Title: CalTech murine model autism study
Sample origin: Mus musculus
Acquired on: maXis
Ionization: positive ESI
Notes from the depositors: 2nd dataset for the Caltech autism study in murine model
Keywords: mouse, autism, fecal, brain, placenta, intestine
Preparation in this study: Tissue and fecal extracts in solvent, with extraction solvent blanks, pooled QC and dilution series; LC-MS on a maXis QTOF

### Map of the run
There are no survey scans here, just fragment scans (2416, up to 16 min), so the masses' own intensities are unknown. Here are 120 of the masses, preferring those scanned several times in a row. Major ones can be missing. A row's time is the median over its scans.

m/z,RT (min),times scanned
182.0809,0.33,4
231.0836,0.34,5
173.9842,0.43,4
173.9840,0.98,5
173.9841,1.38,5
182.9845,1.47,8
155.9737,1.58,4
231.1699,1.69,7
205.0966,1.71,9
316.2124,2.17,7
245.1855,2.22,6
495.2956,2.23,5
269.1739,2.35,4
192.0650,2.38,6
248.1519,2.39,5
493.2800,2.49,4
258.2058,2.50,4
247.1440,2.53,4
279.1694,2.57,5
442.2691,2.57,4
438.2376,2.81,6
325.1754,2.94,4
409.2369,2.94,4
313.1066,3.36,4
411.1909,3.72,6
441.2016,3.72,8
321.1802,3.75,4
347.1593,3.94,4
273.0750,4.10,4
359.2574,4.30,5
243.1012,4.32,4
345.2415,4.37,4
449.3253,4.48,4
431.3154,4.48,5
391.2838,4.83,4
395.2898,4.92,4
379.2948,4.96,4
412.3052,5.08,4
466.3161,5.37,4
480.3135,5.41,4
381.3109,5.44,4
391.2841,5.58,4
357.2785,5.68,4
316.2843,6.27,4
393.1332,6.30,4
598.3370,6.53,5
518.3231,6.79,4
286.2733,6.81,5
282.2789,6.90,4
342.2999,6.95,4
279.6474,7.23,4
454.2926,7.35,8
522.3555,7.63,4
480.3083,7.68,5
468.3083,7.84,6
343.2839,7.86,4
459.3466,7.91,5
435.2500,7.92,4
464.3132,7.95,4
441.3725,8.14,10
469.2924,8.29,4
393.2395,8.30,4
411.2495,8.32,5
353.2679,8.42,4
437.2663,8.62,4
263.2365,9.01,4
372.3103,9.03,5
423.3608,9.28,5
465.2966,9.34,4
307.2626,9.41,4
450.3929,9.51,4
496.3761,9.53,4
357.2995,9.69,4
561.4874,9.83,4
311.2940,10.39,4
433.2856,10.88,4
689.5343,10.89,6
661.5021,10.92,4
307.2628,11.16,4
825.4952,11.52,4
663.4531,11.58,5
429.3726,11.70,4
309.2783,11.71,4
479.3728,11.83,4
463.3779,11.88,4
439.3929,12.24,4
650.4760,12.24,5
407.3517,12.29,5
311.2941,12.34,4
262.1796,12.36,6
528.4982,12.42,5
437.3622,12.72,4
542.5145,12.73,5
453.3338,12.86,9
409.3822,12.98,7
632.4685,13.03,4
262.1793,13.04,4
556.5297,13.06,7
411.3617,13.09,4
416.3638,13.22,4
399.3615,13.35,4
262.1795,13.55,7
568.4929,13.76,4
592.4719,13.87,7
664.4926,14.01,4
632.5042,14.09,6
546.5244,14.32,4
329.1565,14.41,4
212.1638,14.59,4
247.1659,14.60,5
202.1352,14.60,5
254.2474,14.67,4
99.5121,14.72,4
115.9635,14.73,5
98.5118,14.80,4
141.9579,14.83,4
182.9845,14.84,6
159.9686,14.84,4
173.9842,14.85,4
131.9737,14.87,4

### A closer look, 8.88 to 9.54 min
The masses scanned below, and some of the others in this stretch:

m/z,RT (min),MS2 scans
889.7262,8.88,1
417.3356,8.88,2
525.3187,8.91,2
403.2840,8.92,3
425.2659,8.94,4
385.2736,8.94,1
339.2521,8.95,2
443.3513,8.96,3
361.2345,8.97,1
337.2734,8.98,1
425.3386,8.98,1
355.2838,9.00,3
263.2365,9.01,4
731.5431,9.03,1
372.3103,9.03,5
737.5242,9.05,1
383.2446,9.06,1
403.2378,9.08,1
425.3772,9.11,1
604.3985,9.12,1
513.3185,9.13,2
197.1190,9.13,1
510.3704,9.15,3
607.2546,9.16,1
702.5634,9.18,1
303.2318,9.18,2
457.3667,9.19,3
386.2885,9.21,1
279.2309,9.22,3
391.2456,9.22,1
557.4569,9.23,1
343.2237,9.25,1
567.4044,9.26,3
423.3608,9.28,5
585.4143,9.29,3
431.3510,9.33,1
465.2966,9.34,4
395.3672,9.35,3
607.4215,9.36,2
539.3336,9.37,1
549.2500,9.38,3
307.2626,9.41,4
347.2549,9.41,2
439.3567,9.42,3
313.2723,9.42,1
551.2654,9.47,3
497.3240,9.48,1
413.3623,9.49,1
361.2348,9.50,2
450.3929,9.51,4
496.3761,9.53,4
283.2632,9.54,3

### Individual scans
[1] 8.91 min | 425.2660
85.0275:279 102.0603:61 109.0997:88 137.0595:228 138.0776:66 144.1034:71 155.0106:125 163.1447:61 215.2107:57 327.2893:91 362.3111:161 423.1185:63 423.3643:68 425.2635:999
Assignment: Mass differences fit H3PO4 to 327.2893. Small ions: 85.0275 C4H5O2+.

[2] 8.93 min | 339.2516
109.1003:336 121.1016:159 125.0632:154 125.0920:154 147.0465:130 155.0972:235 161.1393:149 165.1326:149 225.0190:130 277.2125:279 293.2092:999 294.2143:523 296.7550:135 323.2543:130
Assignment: Best ion formula, uncertain: C20H35O4+. Some main peaks are unassigned, so the spectrum may be mixed.

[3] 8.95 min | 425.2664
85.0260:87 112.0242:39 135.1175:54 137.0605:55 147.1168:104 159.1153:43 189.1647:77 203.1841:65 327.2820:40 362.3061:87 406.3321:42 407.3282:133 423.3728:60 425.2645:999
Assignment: Best ion formula, uncertain: C25H38NaO4+. This ion alone may not settle the call.

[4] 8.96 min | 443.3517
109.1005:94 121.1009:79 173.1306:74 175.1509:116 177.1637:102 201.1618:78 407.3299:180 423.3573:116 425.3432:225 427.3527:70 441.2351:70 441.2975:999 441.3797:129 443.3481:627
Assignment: Mass differences fit 2 H2O to 407.3299. Small ions: 121.1009 C9H13+, 109.1005 C8H13+.

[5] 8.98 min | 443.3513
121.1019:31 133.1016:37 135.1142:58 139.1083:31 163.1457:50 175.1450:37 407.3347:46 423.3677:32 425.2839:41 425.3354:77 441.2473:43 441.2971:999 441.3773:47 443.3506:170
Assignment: Best ion formula, uncertain: C29H47O3+. Some main peaks are unassigned, so the spectrum may be mixed.

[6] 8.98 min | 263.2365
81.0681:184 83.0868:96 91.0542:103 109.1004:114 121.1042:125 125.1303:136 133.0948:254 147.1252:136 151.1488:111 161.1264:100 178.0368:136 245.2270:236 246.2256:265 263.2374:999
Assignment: Composition C18H31O+; not identified further. May be an in-source fragment.

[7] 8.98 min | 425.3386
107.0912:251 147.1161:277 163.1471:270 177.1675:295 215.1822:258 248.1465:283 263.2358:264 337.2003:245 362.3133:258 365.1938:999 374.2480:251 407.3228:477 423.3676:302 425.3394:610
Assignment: Small ions: 163.1471 C12H19+, 147.1161 C11H15+.

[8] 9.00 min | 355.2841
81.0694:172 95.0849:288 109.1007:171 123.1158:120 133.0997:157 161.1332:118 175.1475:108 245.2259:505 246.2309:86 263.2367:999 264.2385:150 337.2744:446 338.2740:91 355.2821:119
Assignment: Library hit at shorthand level: MG 18:2 | C21H38O4 | [M+H]+.
Fragment ions: 81.0694 C6H9+ | 95.0849 C7H11+ | 109.1007 C8H13+ | 123.1158 C9H15+ | 175.1475 C13H19+ | 245.2259 C18H29+ | 263.2367 C18H31O+ | 337.2744 C21H37O3+ | 355.2821 C21H39O4+ precursor

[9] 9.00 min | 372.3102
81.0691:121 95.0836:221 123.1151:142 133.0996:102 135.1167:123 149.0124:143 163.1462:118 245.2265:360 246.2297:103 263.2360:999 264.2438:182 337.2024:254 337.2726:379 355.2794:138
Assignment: Appears at about the same time as scan 8, and together they fit one molecule, C21H38O4, as [M+H]+ there and [M+NH4]+ here. The ion is then C21H42NO4+.
Fragment ions: 81.0691 C6H9+ | 135.1167 C10H15+ | 245.2265 C18H29+ | 263.2360 C18H31O+ | 337.2726 C21H37O3+

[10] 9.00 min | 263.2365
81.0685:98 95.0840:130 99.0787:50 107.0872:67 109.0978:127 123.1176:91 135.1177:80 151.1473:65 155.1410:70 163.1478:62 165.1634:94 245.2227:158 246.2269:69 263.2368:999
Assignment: Composition C18H31O+; not identified further. A better scan would help confirm this.

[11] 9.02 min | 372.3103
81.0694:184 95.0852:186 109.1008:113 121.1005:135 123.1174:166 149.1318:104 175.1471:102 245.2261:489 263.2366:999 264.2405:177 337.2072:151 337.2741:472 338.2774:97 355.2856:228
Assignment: Comes out with scan 8, and together they fit one molecule, C21H38O4, as [M+H]+ there and [M+NH4]+ here. So this ion is probably C21H42NO4+.
Fragment ions: 81.0694 C6H9+ | 95.0852 C7H11+ | 109.1008 C8H13+ | 121.1005 C9H13+ | 123.1174 C9H15+ | 149.1318 C11H17+ | 175.1471 C13H19+ | 245.2261 C18H29+ | 263.2366 C18H31O+ | 337.2741 C21H37O3+

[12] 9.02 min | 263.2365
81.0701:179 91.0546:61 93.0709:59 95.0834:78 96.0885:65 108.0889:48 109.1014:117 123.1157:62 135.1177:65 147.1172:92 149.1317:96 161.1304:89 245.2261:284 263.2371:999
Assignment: Composition C18H31O+; not identified further. May be an in-source fragment. Estimated probability 1.00.
Fragment ions: 81.0701 C6H9+ | 91.0546 C7H7+ | 109.1014 C8H13+ | 123.1157 C9H15+ | 147.1172 C11H15+ | 149.1317 C11H17+ | 245.2261 C18H29+ | 263.2371 C18H31O+ precursor

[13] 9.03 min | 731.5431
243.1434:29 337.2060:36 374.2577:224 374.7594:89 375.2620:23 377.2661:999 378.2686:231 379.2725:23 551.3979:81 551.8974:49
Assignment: Appears at about the same time as scan 8, and the two masses fit one molecule, C21H38O4, as [M+H]+ there and [2M+Na]+ here. Lipid MG 18:2 (C21H38O4, [2M+Na]+); chains and positions are not fixed. This ion alone may not settle the call. Estimated probability 0.90.

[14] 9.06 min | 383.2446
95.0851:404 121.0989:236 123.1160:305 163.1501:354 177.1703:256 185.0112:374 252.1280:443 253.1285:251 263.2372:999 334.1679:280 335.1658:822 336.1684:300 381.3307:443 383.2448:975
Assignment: Small ions: 123.1160 C9H15+, 95.0851 C7H11+.

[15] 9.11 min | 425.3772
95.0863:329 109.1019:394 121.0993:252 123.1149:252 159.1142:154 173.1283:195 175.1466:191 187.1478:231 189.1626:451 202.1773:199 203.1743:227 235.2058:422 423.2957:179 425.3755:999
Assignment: Composition C30H49O+; not identified further. Some main peaks are unassigned, so the spectrum may be mixed.

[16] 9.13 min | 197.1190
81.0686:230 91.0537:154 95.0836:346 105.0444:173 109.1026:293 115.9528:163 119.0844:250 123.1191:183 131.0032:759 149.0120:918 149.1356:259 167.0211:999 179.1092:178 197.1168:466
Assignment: Mass differences fit H2O to 179.1092, C2H2O3 to 123.1191.

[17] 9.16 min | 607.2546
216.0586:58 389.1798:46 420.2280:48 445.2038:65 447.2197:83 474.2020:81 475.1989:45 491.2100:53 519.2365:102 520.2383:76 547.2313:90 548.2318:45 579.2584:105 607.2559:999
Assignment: Best ion formula, uncertain: C35H35N4O6+. A better scan would help confirm this. Estimated probability 0.79.
Fragment ions: 389.1798 C19H25N4O5+ | 420.2280 C25H30N3O3+ | 445.2038 C31H27NO2+• | 447.2197 C31H29NO2+• | 474.2020 C27H28N3O5+ | 475.1989 C31H27N2O3+ | 491.2100 C32H29NO4+• | 519.2365 C32H31N4O3+ | 547.2313 C33H31N4O4+ | 579.2584 C34H35N4O5+ | 607.2559 C35H35N4O6+ precursor

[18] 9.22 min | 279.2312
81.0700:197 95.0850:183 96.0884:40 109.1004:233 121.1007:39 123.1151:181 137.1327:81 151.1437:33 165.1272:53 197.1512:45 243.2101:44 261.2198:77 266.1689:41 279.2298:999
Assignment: Composition C18H31O2+; not identified further. Estimated probability 1.00.
Fragment ions: 81.0700 C6H9+ | 95.0850 C7H11+ | 109.1004 C8H13+ | 121.1007 C9H13+ | 137.1327 C10H17+ | 165.1272 C11H17O+ | 243.2101 C18H27+ | 261.2198 C18H29O+ | 279.2298 C18H31O2+ precursor

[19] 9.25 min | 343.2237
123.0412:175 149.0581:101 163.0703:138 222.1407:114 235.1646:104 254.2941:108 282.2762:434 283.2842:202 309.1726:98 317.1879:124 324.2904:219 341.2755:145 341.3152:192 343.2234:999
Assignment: Unassigned.

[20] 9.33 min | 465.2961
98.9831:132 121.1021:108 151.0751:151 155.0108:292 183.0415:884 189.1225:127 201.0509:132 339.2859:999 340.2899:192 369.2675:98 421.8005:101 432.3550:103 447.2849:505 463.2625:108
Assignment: Best ion formula, uncertain: C23H46O7P+. Estimated probability 0.66.
Fragment ions: 98.9831 H4O4P+ | 151.0751 C9H11O2+ | 155.0108 C3H8O5P+ | 183.0415 C5H12O5P+ | 201.0509 C5H14O6P+ | 447.2849 C23H44O6P+

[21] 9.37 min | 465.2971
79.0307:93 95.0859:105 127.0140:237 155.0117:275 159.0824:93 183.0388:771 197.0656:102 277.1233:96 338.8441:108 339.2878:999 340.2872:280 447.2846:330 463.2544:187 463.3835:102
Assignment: Ion C23H46O7P+, likely [M+H]+ of C23H45O7P; structure open.

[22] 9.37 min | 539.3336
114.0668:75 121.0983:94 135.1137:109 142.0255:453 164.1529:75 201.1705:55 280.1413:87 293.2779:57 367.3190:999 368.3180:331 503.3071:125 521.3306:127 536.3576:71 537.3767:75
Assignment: Likely the lipid LPG 20:1 (C26H51O9P, [M+H]+). Estimated probability 0.75.
Fragment ions: 142.0255 C6H6O4+• | 367.3190 C23H43O3+

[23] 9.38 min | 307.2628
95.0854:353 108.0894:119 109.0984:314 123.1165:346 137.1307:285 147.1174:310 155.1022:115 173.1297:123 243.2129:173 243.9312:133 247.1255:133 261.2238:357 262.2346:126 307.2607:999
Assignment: Composition C20H35O2+; not identified further.

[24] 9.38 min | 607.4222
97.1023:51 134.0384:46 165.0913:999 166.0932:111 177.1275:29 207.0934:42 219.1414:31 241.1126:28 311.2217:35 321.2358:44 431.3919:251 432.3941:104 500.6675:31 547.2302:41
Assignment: Mass differences fit C6H8O6 to 431.3919. Small ions: 165.0913 C10H13O2+.

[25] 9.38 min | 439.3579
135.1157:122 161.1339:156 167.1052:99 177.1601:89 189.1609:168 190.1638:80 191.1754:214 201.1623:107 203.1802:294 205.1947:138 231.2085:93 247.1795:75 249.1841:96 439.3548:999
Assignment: Best ion formula, uncertain: C30H47O2+.

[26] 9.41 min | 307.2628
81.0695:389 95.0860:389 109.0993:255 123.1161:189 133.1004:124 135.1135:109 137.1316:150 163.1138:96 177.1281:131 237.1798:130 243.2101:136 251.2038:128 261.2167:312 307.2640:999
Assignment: Composition C20H35O2+; not identified further. A better scan would help confirm this.

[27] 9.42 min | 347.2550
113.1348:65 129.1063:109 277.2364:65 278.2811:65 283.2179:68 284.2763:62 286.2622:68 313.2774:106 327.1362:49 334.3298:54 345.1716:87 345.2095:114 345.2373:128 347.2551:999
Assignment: Best ion formula, uncertain: C20H36NaO3+. This ion alone may not settle the call.

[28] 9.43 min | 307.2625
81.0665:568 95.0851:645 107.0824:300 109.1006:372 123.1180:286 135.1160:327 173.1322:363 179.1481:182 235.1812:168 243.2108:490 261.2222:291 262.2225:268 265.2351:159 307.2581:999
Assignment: Small ions: 135.1160 C10H15+, 109.1006 C8H13+, 95.0851 C7H11+.

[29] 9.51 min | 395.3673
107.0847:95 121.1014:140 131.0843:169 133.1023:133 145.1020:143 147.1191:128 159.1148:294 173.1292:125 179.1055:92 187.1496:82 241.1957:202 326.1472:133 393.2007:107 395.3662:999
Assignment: Best ion formula, uncertain: C29H47+. A better scan would help confirm this.

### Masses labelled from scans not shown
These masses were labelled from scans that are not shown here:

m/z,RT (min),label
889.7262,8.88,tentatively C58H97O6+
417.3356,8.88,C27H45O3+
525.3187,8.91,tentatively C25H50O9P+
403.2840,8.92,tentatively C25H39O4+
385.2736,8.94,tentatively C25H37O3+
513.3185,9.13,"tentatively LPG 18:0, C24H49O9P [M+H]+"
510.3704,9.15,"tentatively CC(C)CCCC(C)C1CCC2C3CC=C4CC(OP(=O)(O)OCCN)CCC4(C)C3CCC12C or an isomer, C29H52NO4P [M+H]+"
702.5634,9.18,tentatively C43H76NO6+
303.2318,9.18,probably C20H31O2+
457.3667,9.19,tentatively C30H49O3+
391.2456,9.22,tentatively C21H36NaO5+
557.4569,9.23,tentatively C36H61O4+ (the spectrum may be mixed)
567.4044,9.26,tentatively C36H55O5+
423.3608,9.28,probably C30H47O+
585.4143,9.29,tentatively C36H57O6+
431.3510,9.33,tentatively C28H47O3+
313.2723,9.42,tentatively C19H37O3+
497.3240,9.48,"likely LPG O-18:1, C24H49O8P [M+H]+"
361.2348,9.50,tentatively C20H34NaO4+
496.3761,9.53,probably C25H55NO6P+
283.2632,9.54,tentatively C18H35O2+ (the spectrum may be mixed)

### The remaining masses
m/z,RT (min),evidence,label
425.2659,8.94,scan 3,tentatively C25H38NaO4+
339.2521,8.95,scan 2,tentatively C20H35O4+ (the spectrum may be mixed)
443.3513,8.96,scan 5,tentatively C29H47O3+ (the spectrum may be mixed)
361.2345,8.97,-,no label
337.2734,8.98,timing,probably [M+H-H2O]+ of the molecule that gives 355.2838 (putatively MG 18:2)
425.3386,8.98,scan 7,no label
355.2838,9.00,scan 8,"putatively MG 18:2, C21H38O4 [M+H]+"
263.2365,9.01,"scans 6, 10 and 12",probably C18H31O+
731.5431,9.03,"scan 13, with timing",probably [2M+Na]+ of the molecule that gives 355.2838 (putatively MG 18:2)
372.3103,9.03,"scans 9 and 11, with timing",probably [M+NH4]+ of the molecule that gives 355.2838 (putatively MG 18:2)
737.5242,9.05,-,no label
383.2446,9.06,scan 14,no label
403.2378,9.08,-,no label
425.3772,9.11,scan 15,probably C30H49O+ (the spectrum may be mixed)
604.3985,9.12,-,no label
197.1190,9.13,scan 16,no label
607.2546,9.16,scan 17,tentatively C35H35N4O6+
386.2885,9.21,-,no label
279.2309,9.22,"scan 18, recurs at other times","C18H31O2+ (perhaps background, or a peak's tail)"
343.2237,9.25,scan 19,no label
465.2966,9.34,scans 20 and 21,probably C23H45O7P [M+H]+
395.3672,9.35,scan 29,tentatively C29H47+
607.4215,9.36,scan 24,no label
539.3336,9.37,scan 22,"likely LPG 20:1, C26H51O9P [M+H]+"
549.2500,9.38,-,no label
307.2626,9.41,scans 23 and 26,probably C20H35O2+
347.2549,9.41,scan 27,tentatively C20H36NaO3+
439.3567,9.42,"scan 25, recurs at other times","tentatively C30H47O2+ (perhaps background, or a peak's tail)"
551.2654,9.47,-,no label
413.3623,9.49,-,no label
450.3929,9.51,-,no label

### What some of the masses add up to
- At 9.00 min, 4 masses probably come from one molecule, putatively MG 18:2 (C21H38O4): 355.2838 [M+H]+, 372.3103 [M+NH4]+, 337.2734 [M+H-H2O]+ and 731.5431 [2M+Na]+.